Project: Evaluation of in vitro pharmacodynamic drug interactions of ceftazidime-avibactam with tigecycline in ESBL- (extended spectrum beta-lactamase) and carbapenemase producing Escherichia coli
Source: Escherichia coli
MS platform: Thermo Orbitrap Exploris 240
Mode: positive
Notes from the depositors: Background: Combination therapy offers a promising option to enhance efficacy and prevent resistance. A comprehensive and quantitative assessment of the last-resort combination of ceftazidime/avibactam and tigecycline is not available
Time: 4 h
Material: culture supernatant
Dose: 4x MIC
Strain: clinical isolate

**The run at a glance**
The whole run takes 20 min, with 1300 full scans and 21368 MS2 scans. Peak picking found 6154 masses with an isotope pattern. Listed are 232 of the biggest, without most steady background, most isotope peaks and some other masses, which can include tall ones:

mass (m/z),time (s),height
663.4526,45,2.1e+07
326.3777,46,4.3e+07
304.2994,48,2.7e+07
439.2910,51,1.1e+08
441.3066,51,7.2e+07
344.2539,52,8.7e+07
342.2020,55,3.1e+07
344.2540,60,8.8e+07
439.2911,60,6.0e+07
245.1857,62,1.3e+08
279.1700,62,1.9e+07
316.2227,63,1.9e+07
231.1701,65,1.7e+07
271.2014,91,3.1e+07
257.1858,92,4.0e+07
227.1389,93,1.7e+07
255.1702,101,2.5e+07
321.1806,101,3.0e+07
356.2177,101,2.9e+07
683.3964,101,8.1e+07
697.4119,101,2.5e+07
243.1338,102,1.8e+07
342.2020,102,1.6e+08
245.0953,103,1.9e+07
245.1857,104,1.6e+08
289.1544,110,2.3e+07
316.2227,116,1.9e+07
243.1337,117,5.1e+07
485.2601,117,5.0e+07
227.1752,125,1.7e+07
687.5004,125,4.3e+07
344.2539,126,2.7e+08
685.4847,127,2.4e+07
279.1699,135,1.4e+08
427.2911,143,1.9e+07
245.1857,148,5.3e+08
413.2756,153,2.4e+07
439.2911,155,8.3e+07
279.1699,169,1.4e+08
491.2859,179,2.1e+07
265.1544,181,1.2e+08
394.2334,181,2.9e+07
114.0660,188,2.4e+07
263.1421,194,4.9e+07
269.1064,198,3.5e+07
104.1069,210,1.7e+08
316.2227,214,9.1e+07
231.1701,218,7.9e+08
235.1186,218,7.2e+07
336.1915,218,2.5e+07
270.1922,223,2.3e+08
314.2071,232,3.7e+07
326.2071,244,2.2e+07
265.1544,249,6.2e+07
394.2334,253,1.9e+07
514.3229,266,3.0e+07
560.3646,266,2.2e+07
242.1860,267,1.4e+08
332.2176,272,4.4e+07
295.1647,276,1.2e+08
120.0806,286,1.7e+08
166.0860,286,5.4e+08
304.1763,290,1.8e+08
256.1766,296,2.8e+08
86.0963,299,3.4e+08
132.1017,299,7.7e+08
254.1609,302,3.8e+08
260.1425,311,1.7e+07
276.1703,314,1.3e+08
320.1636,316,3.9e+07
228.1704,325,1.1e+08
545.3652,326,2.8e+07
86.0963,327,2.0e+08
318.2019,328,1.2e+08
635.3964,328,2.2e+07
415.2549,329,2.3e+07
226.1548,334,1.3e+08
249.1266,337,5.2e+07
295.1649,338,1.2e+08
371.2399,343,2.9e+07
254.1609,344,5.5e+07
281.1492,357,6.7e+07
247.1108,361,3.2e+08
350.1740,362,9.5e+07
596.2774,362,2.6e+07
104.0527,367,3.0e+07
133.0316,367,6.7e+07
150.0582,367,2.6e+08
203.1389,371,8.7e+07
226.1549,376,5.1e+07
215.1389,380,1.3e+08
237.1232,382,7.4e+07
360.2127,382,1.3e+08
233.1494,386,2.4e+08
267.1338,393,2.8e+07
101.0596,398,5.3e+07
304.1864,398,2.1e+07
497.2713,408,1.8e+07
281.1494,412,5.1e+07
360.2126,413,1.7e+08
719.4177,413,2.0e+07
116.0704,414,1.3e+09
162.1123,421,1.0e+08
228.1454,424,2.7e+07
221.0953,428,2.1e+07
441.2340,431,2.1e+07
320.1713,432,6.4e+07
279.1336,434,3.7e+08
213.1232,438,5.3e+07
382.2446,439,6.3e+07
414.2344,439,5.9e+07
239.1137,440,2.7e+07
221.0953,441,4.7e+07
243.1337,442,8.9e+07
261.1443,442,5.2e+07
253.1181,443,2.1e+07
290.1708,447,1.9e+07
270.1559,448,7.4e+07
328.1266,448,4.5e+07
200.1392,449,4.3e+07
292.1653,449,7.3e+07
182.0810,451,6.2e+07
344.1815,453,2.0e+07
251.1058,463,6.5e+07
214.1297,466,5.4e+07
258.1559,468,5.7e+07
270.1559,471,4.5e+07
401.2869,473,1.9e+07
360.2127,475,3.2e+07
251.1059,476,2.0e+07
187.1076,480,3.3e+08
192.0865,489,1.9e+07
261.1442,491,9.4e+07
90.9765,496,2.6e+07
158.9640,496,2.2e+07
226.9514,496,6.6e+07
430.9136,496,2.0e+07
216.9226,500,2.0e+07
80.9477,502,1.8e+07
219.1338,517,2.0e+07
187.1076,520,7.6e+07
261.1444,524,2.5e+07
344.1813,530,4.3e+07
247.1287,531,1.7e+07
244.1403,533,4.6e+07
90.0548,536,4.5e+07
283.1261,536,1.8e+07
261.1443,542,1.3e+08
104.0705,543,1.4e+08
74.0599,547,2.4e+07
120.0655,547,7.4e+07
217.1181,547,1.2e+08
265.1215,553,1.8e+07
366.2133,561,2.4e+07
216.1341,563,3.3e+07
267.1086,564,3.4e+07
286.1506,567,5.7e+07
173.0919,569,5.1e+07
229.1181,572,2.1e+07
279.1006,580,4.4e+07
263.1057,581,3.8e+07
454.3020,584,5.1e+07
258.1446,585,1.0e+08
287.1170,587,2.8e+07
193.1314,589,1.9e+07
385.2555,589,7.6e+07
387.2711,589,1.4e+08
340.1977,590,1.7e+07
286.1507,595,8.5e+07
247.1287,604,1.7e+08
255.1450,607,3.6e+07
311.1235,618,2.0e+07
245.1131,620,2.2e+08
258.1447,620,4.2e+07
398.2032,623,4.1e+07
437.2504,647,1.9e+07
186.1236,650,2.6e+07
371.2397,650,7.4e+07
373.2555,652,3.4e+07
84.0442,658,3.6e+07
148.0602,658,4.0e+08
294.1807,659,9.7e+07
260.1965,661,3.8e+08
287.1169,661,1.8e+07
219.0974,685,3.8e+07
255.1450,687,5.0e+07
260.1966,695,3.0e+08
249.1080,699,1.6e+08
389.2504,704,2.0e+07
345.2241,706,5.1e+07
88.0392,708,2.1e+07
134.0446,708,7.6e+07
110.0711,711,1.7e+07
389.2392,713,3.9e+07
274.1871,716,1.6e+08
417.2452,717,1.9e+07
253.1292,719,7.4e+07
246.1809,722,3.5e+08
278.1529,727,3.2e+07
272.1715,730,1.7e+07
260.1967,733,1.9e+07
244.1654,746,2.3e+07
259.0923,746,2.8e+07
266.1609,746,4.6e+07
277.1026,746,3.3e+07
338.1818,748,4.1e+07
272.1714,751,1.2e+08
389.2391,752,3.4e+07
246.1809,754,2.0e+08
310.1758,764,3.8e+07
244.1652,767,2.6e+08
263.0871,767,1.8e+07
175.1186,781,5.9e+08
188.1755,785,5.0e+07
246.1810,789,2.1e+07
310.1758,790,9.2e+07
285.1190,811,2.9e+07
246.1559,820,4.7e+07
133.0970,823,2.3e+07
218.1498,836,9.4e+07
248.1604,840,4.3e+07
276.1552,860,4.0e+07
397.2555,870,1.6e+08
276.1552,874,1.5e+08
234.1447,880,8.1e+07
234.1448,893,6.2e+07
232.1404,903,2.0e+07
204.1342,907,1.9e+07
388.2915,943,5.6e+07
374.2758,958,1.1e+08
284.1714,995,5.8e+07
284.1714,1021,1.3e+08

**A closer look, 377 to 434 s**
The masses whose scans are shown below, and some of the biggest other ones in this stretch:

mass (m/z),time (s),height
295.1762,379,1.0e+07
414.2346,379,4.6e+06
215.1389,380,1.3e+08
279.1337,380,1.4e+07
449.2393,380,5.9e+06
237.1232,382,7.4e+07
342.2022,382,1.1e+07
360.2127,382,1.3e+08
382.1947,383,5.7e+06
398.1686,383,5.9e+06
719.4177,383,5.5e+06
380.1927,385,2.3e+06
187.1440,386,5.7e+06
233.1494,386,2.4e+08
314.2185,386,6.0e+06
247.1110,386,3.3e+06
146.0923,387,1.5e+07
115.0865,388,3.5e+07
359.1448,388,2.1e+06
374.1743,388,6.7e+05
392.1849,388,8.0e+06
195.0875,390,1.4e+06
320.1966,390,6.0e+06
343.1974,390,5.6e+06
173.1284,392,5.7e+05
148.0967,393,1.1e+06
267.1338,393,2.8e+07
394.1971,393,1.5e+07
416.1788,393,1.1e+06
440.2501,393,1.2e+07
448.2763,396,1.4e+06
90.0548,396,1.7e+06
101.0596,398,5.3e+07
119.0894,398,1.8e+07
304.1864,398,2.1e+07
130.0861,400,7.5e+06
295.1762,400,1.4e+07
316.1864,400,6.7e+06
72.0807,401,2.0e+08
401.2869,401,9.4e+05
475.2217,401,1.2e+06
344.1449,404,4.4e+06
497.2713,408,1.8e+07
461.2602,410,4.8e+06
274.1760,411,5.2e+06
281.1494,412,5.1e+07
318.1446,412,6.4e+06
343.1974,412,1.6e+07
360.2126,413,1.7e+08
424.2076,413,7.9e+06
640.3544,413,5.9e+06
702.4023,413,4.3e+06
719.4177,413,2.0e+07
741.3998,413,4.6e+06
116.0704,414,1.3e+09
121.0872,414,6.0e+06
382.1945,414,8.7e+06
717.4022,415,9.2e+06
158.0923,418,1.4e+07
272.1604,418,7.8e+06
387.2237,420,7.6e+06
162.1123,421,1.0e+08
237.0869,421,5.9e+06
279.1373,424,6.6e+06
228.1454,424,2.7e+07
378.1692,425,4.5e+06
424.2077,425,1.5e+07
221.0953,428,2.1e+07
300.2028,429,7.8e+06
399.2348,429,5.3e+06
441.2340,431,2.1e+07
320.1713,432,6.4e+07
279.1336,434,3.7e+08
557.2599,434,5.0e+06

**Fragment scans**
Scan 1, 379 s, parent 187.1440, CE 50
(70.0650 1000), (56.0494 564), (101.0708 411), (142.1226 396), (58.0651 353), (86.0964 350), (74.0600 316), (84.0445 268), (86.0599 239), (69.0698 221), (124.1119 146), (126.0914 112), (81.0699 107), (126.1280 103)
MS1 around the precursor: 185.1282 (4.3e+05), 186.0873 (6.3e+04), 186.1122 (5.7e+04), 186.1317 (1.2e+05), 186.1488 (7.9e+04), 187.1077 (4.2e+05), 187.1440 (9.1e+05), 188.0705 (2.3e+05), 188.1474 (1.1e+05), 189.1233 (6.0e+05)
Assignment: The ion is C9H19N2O2+. Possibly formed in the source.
Fragment ions: 142.1226 C8H16NO+ (loss of CH3NO) | 126.1280 C8H16N+ (loss of CH3NO2) | 126.0914 C7H12NO+ (loss of C2H7NO) | 124.1119 C8H14N+ (loss of CH5NO2) | 101.0708 C4H9N2O+ (loss of C5H10O) | 86.0964 C5H12N+ | 86.0599 C4H8NO+ | 84.0445 C4H6NO+ | 81.0699 C6H9+ | 74.0600 C3H8NO+ | 70.0650 C4H8N+ | 69.0698 C5H9+ | 58.0651 C3H8N+ | 56.0494 C3H6N+

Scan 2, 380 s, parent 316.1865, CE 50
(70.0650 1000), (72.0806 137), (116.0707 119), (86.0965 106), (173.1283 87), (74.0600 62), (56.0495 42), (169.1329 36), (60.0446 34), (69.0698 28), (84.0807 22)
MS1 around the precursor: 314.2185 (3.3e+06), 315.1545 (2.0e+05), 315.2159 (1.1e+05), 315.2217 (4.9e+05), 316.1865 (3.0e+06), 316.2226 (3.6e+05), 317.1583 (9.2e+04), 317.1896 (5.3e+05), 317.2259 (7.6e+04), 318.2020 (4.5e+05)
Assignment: Likely formula C14H25N3O5 ([M+H]+, ion C14H26N3O5+). Likely class: Carboxylic acids and derivatives.
Fragment ions: 173.1283 C8H17N2O2+ | 116.0707 C5H10NO2+ | 86.0965 C5H12N+ | 74.0600 C3H8NO+ | 72.0806 C4H10N+ | 70.0650 C4H8N+ | 56.0495 C3H6N+
Structure candidates for C14H25N3O5 [M+H]+, most likely first: Thr-Val-Pro, CC(C)C(NC(=O)C(N)C(C)O)C(=O)N1CCCC1C(=O)O: 0.20 | none of these: 0.80

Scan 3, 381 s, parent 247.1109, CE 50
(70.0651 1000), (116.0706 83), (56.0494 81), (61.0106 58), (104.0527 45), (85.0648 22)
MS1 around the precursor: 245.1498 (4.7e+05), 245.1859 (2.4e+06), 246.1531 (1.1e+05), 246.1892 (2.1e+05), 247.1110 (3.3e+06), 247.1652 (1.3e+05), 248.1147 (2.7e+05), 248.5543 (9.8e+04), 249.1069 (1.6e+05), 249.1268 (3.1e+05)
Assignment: Likely Methionylproline, CSCCC(N)C(=O)N1CCCC1C(=O)O or a close isomer (C10H18N2O3S, [M+H]+). Likely class: Carboxylic acids and derivatives.
Fragment ions: 116.0706 C5H10NO2+ | 104.0527 C4H10NS+ | 70.0651 C4H8N+ | 61.0106 C2H5S+ | 56.0494 C3H6N+

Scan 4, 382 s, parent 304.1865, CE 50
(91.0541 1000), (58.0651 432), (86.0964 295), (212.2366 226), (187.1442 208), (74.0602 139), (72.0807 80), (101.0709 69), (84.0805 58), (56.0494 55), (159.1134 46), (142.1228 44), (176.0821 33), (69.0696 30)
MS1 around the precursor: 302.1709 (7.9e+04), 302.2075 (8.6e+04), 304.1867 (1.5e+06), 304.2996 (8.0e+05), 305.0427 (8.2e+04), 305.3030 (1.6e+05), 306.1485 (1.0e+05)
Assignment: Tentatively Thr-Ile-Ala, CCC(C)C(NC(=O)C(N)C(C)O)C(=O)NC(C)C(=O)O or a related isomer (C13H25N3O5, [M+H]+).
Fragment ions: 187.1442 C9H19N2O2+ | 159.1134 C7H15N2O2+ | 142.1228 C8H16NO+ | 101.0709 C4H9N2O+ | 91.0541 C7H7+ | 86.0964 C5H12N+ | 84.0805 C5H10N+ | 74.0602 C3H8NO+ | 72.0807 C4H10N+ | 58.0651 C3H8N+ | 56.0494 C3H6N+

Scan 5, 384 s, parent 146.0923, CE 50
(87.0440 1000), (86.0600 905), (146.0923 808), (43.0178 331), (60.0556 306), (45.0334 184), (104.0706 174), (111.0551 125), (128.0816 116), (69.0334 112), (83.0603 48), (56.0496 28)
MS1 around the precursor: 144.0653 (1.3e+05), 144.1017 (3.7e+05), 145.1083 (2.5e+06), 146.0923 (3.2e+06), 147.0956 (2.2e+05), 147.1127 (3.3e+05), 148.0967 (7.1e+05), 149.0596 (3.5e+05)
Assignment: 4-guanidinobutanoic acid, C5H11N3O2, [M+H]+, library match (level 2). SMILES NC(N)=NCCCC(=O)O. (Organic acids and derivatives > Carboxylic acids and derivatives).
Fragment ions: 146.0923 C5H12N3O2+ (precursor) | 128.0816 C5H10N3O+ (loss of H2O) | 111.0551 C5H7N2O+ (loss of H2O + NH3) | 104.0706 C4H10NO2+ (loss of CH2N2) | 87.0440 C4H7O2+ from *CCCC(=O)O | 86.0600 C4H8NO+ (loss of CH4N2O) | 83.0603 C4H7N2+ (loss of CH5NO2) | 69.0334 C4H5O+ (loss of CH7N3O) | 45.0334 C2H5O+ | 43.0178 C2H3O+

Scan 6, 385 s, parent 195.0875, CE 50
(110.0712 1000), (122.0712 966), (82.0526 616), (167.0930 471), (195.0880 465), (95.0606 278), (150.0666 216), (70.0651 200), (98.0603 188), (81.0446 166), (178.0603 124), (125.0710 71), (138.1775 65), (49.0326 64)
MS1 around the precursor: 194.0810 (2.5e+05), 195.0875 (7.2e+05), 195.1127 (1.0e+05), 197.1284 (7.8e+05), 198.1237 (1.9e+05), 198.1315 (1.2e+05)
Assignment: Tentatively Cyclo(-Gly-His), O=C1CNC(=O)C(Cc2cnc[nH]2)N1 or a related isomer (C8H10N4O2, [M+H]+). Likely class: Carboxylic acids and derivatives.
Fragment ions: 195.0880 C8H11N4O2+ (precursor) | 178.0603 C8H8N3O2+ (loss of NH3) | 167.0930 C7H11N4O+ (loss of CO) | 150.0666 C7H8N3O+ (loss of CH3NO) | 125.0710 C6H9N2O+ (loss of C2H2N2O) | 122.0712 C6H8N3+ (loss of C2H3NO2) | 110.0712 C5H8N3+ (loss of C3H3NO2) | 98.0603 C5H8NO+ (loss of C3H3N3O) | 95.0606 C5H7N2+ | 81.0446 C4H5N2+ | 70.0651 C4H8N+

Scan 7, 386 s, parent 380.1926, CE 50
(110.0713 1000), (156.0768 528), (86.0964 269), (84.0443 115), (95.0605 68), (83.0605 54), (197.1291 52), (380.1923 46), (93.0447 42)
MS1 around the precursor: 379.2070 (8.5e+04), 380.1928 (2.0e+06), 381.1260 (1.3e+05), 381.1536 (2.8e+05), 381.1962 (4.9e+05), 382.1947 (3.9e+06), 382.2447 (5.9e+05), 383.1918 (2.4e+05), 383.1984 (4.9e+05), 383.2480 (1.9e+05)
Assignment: Tentative composition C17H26N5O5+.
Fragment ions: 380.1923 C17H26N5O5+ (precursor) | 197.1291 C10H17N2O2+ | 156.0768 C6H10N3O2+ | 110.0713 C5H8N3+ | 95.0605 C5H7N2+ | 93.0447 C5H5N2+ | 86.0964 C5H12N+ | 84.0443 C4H6NO+ | 83.0605 C4H7N2+

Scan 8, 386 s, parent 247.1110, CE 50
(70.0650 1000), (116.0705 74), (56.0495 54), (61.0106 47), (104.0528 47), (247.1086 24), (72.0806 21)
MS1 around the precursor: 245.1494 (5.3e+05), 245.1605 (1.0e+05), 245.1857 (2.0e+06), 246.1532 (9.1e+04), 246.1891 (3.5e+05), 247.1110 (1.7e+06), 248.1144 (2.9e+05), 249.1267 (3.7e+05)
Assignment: Likely Methionylproline, CSCCC(N)C(=O)N1CCCC1C(=O)O or a close isomer (C10H18N2O3S, [M+H]+). Likely class: Carboxylic acids and derivatives.
Fragment ions: 247.1086 C10H19N2O3S+ (precursor) | 116.0705 C5H10NO2+ | 104.0528 C4H10NS+ | 70.0650 C4H8N+ | 61.0106 C2H5S+ | 56.0495 C3H6N+

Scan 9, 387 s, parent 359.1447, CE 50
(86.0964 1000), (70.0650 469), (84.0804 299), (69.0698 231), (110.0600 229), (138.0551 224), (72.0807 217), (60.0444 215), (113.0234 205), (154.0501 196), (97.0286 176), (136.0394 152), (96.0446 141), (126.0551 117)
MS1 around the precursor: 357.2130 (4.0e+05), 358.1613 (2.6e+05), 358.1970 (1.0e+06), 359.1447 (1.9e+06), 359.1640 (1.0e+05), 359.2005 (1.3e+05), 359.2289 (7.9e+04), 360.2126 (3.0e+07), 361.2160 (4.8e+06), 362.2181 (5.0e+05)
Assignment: Tentative composition C15H23N2O8+.
Fragment ions: 154.0501 C7H8NO3+ | 138.0551 C7H8NO2+ | 136.0394 C7H6NO2+ | 126.0551 C6H8NO2+ | 113.0234 C5H5O3+ | 110.0600 C6H8NO+ | 97.0286 C5H5O2+ | 96.0446 C5H6NO+ | 86.0964 C5H12N+ | 84.0804 C5H10N+ | 72.0807 C4H10N+ | 70.0650 C4H8N+ | 69.0698 C5H9+ | 60.0444 C2H6NO+

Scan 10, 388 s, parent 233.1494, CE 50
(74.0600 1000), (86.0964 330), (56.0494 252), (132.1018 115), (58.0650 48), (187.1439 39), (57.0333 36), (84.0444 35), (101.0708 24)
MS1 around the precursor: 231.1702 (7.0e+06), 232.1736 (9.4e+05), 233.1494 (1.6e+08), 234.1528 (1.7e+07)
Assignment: Likely formula C10H20N2O4 ([M+H]+, ion C10H21N2O4+). Likely class: Carboxylic acids and derivatives.
Fragment ions: 132.1018 C6H14NO2+ | 86.0964 C5H12N+ | 74.0600 C3H8NO+ | 58.0650 C3H8N+ | 56.0494 C3H6N+

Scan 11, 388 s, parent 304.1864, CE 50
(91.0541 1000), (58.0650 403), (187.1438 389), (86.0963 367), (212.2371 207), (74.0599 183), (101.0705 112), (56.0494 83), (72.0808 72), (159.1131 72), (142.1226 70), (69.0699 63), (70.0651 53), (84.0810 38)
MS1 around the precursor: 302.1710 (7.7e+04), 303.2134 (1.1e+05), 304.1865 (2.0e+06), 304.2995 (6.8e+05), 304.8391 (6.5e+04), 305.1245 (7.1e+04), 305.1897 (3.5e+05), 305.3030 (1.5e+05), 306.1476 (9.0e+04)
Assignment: Tentatively Thr-Ile-Ala, CCC(C)C(NC(=O)C(N)C(C)O)C(=O)NC(C)C(=O)O or a related isomer (C13H25N3O5, [M+H]+).
Fragment ions: 187.1438 C9H19N2O2+ | 159.1131 C7H15N2O2+ | 142.1226 C8H16NO+ | 101.0705 C4H9N2O+ | 91.0541 C7H7+ | 86.0963 C5H12N+ | 74.0599 C3H8NO+ | 72.0808 C4H10N+ | 70.0651 C4H8N+ | 69.0699 C5H9+ | 58.0650 C3H8N+ | 56.0494 C3H6N+

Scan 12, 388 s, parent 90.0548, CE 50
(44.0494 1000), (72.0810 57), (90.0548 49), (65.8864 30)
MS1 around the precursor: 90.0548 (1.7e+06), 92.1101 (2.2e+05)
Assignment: Likely formula C3H7NO2 ([M+H]+, ion C3H8NO2+).
Fragment ions: 90.0548 C3H8NO2+ (precursor) | 44.0494 C2H6N+ (loss of CH2O2)
Structure candidates for C3H7NO2 [M+H]+, most likely first: Alanine, CC(N)C(=O)O: 0.34 | Sarcosine, CNCC(=O)O: 0.04 | beta-Alanine, NCCC(=O)O: 0.03 | none of these: 0.59

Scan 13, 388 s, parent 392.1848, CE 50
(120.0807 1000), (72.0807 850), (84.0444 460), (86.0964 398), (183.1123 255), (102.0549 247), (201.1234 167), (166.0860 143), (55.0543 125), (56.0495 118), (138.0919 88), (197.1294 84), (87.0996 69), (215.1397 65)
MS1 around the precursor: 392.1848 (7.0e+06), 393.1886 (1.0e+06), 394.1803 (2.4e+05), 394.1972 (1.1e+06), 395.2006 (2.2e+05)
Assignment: Tentative composition C16H30N3O6S+.
Fragment ions: 215.1397 C10H19N2O3+ | 201.1234 C9H17N2O3+ | 183.1123 C9H15N2O2+ | 166.0860 C9H12NO2+ | 138.0919 C8H12NO+ | 120.0807 C8H10N+ | 102.0549 C4H8NO2+ | 86.0964 C5H12N+ | 84.0444 C4H6NO+ | 72.0807 C4H10N+ | 56.0495 C3H6N+ | 55.0543 C4H7+

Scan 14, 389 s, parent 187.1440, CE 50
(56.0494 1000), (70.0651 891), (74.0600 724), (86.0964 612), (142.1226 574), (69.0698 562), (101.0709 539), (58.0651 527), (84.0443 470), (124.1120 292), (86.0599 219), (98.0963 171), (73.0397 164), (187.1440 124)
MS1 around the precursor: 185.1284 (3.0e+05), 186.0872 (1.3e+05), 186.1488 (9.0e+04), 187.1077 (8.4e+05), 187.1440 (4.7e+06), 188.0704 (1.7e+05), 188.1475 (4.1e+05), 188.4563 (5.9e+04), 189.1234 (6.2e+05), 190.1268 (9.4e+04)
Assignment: The ion is C9H19N2O2+. Possibly formed in the source.
Fragment ions: 187.1440 C9H19N2O2+ (precursor) | 142.1226 C8H16NO+ (loss of CH3NO) | 124.1120 C8H14N+ (loss of CH5NO2) | 101.0709 C4H9N2O+ (loss of C5H10O) | 98.0963 C6H12N+ (loss of C3H7NO2) | 86.0964 C5H12N+ | 86.0599 C4H8NO+ | 84.0443 C4H6NO+ | 74.0600 C3H8NO+ | 73.0397 C2H5N2O+ | 70.0651 C4H8N+ | 69.0698 C5H9+ | 58.0651 C3H8N+ | 56.0494 C3H6N+

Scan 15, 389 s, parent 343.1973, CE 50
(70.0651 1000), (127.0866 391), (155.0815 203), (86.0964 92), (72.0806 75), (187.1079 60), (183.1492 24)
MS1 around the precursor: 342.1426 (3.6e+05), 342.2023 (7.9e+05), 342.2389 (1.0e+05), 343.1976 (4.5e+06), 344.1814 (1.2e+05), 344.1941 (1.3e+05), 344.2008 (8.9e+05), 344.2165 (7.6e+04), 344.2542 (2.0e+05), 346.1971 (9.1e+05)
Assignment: Likely formula C15H26N4O5 ([M+H]+, ion C15H27N4O5+). Likely class: Polypeptides.
Fragment ions: 187.1079 C8H15N2O3+ | 155.0815 C7H11N2O2+ | 127.0866 C6H11N2O+ | 86.0964 C5H12N+ | 72.0806 C4H10N+ | 70.0651 C4H8N+

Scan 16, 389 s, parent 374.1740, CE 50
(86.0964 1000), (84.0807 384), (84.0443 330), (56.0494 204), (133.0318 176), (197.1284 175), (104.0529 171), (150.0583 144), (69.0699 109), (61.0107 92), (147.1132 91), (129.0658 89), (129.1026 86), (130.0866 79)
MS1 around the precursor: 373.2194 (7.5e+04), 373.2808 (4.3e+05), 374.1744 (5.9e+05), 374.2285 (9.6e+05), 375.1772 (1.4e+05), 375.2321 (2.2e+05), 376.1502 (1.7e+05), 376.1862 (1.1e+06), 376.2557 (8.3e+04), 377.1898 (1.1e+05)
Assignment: Tentatively Glu-Ile-Met, CCC(C)C(NC(=O)C(N)CCC(=O)O)C(=O)NC(CCSC)C(=O)O or a related isomer (C16H29N3O6S, [M+H-H2O]+). Likely class: Polypeptides. The spectrum may be mixed.
Fragment ions: 197.1284 C10H17N2O2+ | 150.0583 C5H12NO2S+ | 147.1132 C6H15N2O2+ | 133.0318 C5H9O2S+ | 130.0866 C6H12NO2+ | 129.1026 C6H13N2O+ | 129.0658 C5H9N2O2+ | 104.0529 C4H10NS+ | 86.0964 C5H12N+ | 84.0807 C5H10N+ | 84.0443 C4H6NO+ | 69.0699 C5H9+ | 61.0107 C2H5S+ | 56.0494 C3H6N+
Structure candidates for C16H29N3O6S [M+H-H2O]+, most likely first: Glu-Ile-Met, CCC(C)C(NC(=O)C(N)CCC(=O)O)C(=O)NC(CCSC)C(=O)O: 0.12 | none of these: 0.88

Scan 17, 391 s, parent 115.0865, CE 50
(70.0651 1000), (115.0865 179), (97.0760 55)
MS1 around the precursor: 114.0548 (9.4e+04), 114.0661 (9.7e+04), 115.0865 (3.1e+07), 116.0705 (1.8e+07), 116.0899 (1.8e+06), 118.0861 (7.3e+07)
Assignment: The ion is C5H11N2O+. Likely class: Carboxylic acids and derivatives. Possibly formed in the source.
Fragment ions: 115.0865 C5H11N2O+ (precursor) | 97.0760 C5H9N2+ (loss of H2O) | 70.0651 C4H8N+ (loss of CH3NO)

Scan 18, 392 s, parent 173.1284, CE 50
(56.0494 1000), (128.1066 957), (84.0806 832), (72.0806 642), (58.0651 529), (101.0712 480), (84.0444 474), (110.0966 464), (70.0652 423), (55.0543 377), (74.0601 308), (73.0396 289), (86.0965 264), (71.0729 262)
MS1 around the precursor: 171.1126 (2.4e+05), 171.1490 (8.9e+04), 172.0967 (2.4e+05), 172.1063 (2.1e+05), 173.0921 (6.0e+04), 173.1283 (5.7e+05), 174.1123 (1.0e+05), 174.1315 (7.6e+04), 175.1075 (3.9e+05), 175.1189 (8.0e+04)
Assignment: Likely formula C8H16N2O2 ([M+H]+, ion C8H17N2O2+).
Fragment ions: 128.1066 C7H14NO+ (loss of CH3NO) | 110.0966 C7H12N+ (loss of CH5NO2) | 101.0712 C4H9N2O+ (loss of C4H8O) | 86.0965 C5H12N+ (loss of C3H5NO2) | 84.0806 C5H10N+ (loss of C3H7NO2) | 84.0444 C4H6NO+ (loss of C4H11NO) | 74.0601 C3H8NO+ (loss of C5H9NO) | 73.0396 C2H5N2O+ | 72.0806 C4H10N+ | 70.0652 C4H8N+ | 58.0651 C3H8N+ | 56.0494 C3H6N+ | 55.0543 C4H7+

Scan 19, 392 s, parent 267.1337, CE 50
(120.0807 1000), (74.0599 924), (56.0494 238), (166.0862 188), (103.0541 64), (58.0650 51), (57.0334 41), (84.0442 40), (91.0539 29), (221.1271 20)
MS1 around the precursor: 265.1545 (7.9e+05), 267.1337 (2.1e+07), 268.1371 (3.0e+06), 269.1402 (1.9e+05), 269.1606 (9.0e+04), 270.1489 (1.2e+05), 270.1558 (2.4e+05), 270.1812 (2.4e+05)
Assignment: C13H18N2O4, [M+H]+: H-Thr-Phe-OH or an isomer (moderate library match). CC(O)C(N)C(=O)NC(Cc1ccccc1)C(=O)O. Compound class: Carboxylic acids and derivatives.
Fragment ions: 166.0862 C9H12NO2+ | 120.0807 C8H10N+ | 91.0539 C7H7+ | 84.0442 C4H6NO+ | 74.0599 C3H8NO+ | 58.0650 C3H8N+ | 57.0334 C3H5O+ | 56.0494 C3H6N+

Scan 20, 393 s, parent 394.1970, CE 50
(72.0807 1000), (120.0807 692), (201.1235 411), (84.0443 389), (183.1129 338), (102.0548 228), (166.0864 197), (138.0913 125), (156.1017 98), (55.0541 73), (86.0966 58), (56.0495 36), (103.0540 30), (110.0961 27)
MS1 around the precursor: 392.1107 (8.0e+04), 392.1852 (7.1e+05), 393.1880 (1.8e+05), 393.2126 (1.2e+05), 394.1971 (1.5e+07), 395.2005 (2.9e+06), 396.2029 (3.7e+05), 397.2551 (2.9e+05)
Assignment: Level 3: C19H27N3O6 | [M+H]+ | Glu-Val-Phe or isomer | CC(C)C(NC(=O)C(N)CCC(=O)O)C(=O)NC(Cc1ccccc1)C(=O)O. Class: Polypeptides.
Fragment ions: 201.1235 C9H17N2O3+ | 183.1129 C9H15N2O2+ | 166.0864 C9H12NO2+ | 156.1017 C8H14NO2+ | 138.0913 C8H12NO+ | 120.0807 C8H10N+ | 102.0548 C4H8NO2+ | 84.0443 C4H6NO+ | 72.0807 C4H10N+ | 55.0541 C4H7+

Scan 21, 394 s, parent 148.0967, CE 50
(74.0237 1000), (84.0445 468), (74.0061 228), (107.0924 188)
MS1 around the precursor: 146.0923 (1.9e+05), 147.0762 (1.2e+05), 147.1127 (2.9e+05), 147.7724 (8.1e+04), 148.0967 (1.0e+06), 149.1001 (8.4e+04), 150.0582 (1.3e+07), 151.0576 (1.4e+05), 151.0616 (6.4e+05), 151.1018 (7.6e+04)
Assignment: The ion is C6H14NO3+.
Fragment ions: 84.0445 C4H6NO+ | 74.0237 C2H4NO2+ (loss of C4H10O)

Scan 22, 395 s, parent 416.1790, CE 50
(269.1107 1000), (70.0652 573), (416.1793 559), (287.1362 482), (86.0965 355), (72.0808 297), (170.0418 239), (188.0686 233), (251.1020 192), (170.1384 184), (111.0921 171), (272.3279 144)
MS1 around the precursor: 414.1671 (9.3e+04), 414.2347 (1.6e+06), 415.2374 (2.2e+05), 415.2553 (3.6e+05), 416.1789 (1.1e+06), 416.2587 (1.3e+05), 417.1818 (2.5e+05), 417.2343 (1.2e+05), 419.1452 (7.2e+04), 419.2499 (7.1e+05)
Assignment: Appears at about the same time as scan 20, and together they fit one molecule, C19H27N3O6, as [M+H]+ there and [M+Na]+ here. Likely Glu-Val-Phe, CC(C)C(NC(=O)C(N)CCC(=O)O)C(=O)NC(Cc1ccccc1)C(=O)O or a close isomer (C19H27N3O6, [M+Na]+).
Fragment ions: 416.1793 C19H27N3NaO6+ (precursor) | 287.1362 C14H20N2NaO3+ | 269.1107 C10H18N2NaO5+ | 251.1020 C12H15N2O4+ | 188.0686 C9H11NNaO2+ | 170.0418 C5H9NNaO4+ | 111.0921 C6H11N2+ | 86.0965 C5H12N+ | 72.0808 C4H10N+ | 70.0652 C4H8N+

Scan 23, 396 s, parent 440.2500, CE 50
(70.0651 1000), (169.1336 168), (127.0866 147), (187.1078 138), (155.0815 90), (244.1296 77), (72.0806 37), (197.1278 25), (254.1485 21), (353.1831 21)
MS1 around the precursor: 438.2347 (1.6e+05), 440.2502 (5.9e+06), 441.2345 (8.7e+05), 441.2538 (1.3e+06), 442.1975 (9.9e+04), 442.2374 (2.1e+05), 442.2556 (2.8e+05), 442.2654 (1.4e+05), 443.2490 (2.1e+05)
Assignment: Likely formula C20H33N5O6 ([M+H]+, ion C20H34N5O6+). Likely class: Polypeptides.
Fragment ions: 244.1296 C10H18N3O4+ | 187.1078 C8H15N2O3+ | 169.1336 C9H17N2O+ | 155.0815 C7H11N2O2+ | 127.0866 C6H11N2O+ | 70.0651 C4H8N+
Structure candidates for C20H33N5O6 [M+H]+, most likely first: CC(NC(=O)C1CCCN1C(=O)CNC(=O)C(NC(=O)C1CCCN1)C(C)C)C(=O)O (in silico): 0.14 | none of these: 0.86

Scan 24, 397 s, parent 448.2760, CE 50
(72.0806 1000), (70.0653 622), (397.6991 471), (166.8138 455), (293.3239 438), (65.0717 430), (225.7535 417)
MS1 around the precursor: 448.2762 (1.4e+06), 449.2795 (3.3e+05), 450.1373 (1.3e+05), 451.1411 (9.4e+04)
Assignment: Tentative composition C19H38N5O7+. This scan alone may not settle the call.

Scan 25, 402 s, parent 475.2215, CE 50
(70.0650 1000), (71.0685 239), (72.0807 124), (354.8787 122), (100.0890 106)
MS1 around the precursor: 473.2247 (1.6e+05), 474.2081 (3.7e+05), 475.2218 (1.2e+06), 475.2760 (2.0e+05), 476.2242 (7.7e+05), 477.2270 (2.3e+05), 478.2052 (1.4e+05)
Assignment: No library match. Formula: undetermined. Fragments with one fitting formula: 72.0807 C4H10N+, 70.0650 C4H8N+. Commonly read as 70.0650 (proline immonium), though other structures fit.

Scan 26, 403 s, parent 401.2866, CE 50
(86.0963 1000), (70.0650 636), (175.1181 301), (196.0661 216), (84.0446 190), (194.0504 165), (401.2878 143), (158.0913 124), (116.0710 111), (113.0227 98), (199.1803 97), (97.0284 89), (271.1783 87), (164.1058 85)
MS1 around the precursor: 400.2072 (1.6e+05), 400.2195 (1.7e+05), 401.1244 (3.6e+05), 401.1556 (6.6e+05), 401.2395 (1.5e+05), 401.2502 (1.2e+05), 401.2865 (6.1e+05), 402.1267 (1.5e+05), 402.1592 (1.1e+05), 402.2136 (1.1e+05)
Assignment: [M+H]+ of C18H36N6O4: isoleucylleucylarginine, CCC(C)C(N)C(=O)NC(CC(C)C)C(=O)NC(CCCN=C(N)N)C(=O)O, or an isomer much like it. Likely class: Polypeptides.
Fragment ions: 401.2878 C18H37N6O4+ (precursor) | 199.1803 C11H23N2O+ | 175.1181 C6H15N4O2+ | 116.0710 C5H10NO2+ | 113.0227 C5H5O3+ | 97.0284 C5H5O2+ | 86.0963 C5H12N+ | 84.0446 C4H6NO+ | 70.0650 C4H8N+

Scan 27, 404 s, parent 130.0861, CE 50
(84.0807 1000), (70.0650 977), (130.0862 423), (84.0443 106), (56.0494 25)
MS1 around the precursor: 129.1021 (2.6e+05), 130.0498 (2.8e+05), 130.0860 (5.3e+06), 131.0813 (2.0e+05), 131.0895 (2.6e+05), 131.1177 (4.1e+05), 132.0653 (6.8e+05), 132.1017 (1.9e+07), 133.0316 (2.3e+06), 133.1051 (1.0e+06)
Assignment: The ion is C6H12NO2+. Possibly formed in the source.
Fragment ions: 130.0862 C6H12NO2+ (precursor) | 84.0807 C5H10N+ (loss of CH2O2) | 84.0443 C4H6NO+ (loss of C2H6O) | 70.0650 C4H8N+ (loss of C2H4O2)

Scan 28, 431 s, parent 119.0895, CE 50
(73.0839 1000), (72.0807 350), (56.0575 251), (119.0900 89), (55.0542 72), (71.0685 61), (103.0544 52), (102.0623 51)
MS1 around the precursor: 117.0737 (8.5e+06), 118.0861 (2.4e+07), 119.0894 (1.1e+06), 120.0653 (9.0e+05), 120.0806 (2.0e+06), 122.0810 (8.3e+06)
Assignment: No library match. Formula: undetermined. Neutral losses: CH2O2 to 73.0839.

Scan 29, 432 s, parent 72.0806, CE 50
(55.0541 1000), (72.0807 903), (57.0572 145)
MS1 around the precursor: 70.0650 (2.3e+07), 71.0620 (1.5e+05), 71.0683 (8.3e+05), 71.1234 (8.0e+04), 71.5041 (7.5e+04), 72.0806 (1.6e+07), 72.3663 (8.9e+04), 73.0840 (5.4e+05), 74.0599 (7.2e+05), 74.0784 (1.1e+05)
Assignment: The ion is C4H10N+. Possibly formed in the source.
Fragment ions: 72.0807 C4H10N+ (precursor) | 55.0541 C4H7+ (loss of NH3)

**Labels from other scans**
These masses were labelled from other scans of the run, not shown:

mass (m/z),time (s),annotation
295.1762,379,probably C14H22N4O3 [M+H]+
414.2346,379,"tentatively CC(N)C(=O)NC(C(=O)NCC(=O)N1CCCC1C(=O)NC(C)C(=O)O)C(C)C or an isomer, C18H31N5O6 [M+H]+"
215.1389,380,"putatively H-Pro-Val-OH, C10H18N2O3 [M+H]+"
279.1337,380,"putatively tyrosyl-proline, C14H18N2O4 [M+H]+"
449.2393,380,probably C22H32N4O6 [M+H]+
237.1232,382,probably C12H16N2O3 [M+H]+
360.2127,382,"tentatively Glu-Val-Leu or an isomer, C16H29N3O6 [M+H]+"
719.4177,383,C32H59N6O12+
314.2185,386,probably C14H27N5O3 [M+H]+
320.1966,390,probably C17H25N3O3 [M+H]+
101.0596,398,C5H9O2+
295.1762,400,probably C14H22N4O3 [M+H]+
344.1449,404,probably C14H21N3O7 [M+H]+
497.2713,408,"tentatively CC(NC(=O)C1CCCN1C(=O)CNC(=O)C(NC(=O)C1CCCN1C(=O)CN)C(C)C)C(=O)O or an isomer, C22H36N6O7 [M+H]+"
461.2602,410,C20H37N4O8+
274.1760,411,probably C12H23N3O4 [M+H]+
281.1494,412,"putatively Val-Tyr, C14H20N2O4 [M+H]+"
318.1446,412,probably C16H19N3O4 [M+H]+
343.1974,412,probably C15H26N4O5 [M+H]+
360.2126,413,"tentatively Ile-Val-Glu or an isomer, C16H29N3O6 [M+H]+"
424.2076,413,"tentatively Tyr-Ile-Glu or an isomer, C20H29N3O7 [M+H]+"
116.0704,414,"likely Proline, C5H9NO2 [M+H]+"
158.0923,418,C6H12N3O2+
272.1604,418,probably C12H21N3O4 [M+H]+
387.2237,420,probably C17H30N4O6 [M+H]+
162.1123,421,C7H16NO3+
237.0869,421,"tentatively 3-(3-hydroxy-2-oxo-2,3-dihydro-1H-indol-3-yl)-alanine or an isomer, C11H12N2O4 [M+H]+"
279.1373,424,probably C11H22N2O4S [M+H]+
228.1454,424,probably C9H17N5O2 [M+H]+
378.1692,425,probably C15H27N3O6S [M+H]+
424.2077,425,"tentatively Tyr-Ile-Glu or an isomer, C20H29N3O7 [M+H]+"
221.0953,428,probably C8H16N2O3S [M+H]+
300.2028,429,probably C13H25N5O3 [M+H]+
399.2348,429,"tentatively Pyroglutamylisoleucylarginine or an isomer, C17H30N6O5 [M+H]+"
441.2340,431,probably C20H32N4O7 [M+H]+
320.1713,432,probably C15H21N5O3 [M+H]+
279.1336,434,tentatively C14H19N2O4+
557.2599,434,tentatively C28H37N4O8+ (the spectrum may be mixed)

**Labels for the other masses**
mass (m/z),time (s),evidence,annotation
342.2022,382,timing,probably [M+H-H2O]+ of the molecule that gives 360.2127 (tentatively Glu-Val-Leu or an isomer)
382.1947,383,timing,probably [M+Na]+ of the molecule that gives 360.2127 (tentatively Glu-Val-Leu or an isomer)
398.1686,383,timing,probably [M+K]+ of the molecule that gives 360.2127 (tentatively Glu-Val-Leu or an isomer)
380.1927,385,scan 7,tentatively C17H26N5O5+
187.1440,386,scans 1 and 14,C9H19N2O2+
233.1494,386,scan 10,probably C10H20N2O4 [M+H]+
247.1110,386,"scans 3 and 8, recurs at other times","likely Methionylproline or an isomer, C10H18N2O3S [M+H]+ (perhaps background, or a peak's tail)"
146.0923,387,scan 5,"putatively 4-guanidinobutanoic acid, C5H11N3O2 [M+H]+"
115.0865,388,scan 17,C5H11N2O+
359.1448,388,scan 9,tentatively C15H23N2O8+
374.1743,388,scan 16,"tentatively Glu-Ile-Met or an isomer, C16H29N3O6S [M+H-H2O]+ (the spectrum may be mixed)"
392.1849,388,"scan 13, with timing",probably [M+H]+ of the molecule that gives 374.1743 (tentatively Glu-Ile-Met or an isomer)
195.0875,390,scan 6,"tentatively Cyclo(-Gly-His) or an isomer, C8H10N4O2 [M+H]+"
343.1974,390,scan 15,probably C15H26N4O5 [M+H]+
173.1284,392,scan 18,probably C8H16N2O2 [M+H]+
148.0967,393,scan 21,C6H14NO3+
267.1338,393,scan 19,"tentatively H-Thr-Phe-OH or an isomer, C13H18N2O4 [M+H]+"
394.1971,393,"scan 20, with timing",probably [M+H]+ of the molecule that gives 416.1788 (likely Glu-Val-Phe or an isomer)
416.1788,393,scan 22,"likely Glu-Val-Phe or an isomer, C19H27N3O6 [M+Na]+"
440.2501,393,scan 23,probably C20H33N5O6 [M+H]+
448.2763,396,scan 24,tentatively C19H38N5O7+
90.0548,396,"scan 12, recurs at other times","probably C3H7NO2 [M+H]+ (perhaps background, or a peak's tail)"
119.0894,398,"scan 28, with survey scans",probably an isotope peak of 118.0861
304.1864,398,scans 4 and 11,"tentatively Thr-Ile-Ala or an isomer, C13H25N3O5 [M+H]+"
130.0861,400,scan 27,C6H12NO2+
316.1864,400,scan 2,probably C14H25N3O5 [M+H]+
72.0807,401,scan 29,C4H10N+
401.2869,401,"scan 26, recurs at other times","isoleucylleucylarginine or an isomer, C18H36N6O4 [M+H]+ (perhaps background, or a peak's tail)"
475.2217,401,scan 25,unknown
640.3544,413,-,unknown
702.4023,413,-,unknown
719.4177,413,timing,probably [2M+H]+ of the molecule that gives 360.2126 (tentatively Ile-Val-Glu or an isomer)
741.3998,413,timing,probably [2M+Na]+ of the molecule that gives 360.2126 (tentatively Ile-Val-Glu or an isomer)
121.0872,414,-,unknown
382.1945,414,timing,probably [M+Na]+ of the molecule that gives 360.2126 (tentatively Ile-Val-Glu or an isomer)
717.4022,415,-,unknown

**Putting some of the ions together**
- At 382 s, 4 masses probably come from one molecule, tentatively Glu-Val-Leu or an isomer (C16H29N3O6): 360.2127 [M+H]+, 382.1947 [M+Na]+, 398.1686 [M+K]+ and 342.2022 [M+H-H2O]+.
- At 388 s, 2 masses probably come from one molecule, tentatively Glu-Ile-Met or an isomer (C16H29N3O6S): 374.1743 [M+H-H2O]+ and 392.1849 [M+H]+.
- At 393 s, 2 masses probably come from one molecule, likely Glu-Val-Phe or an isomer (C19H27N3O6): 416.1788 [M+Na]+ and 394.1971 [M+H]+.
- At 413 s, 4 masses probably come from one molecule, tentatively Ile-Val-Glu or an isomer (C16H29N3O6): 360.2126 [M+H]+, 382.1945 [M+Na]+, 719.4177 [2M+H]+ and 741.3998 [2M+Na]+.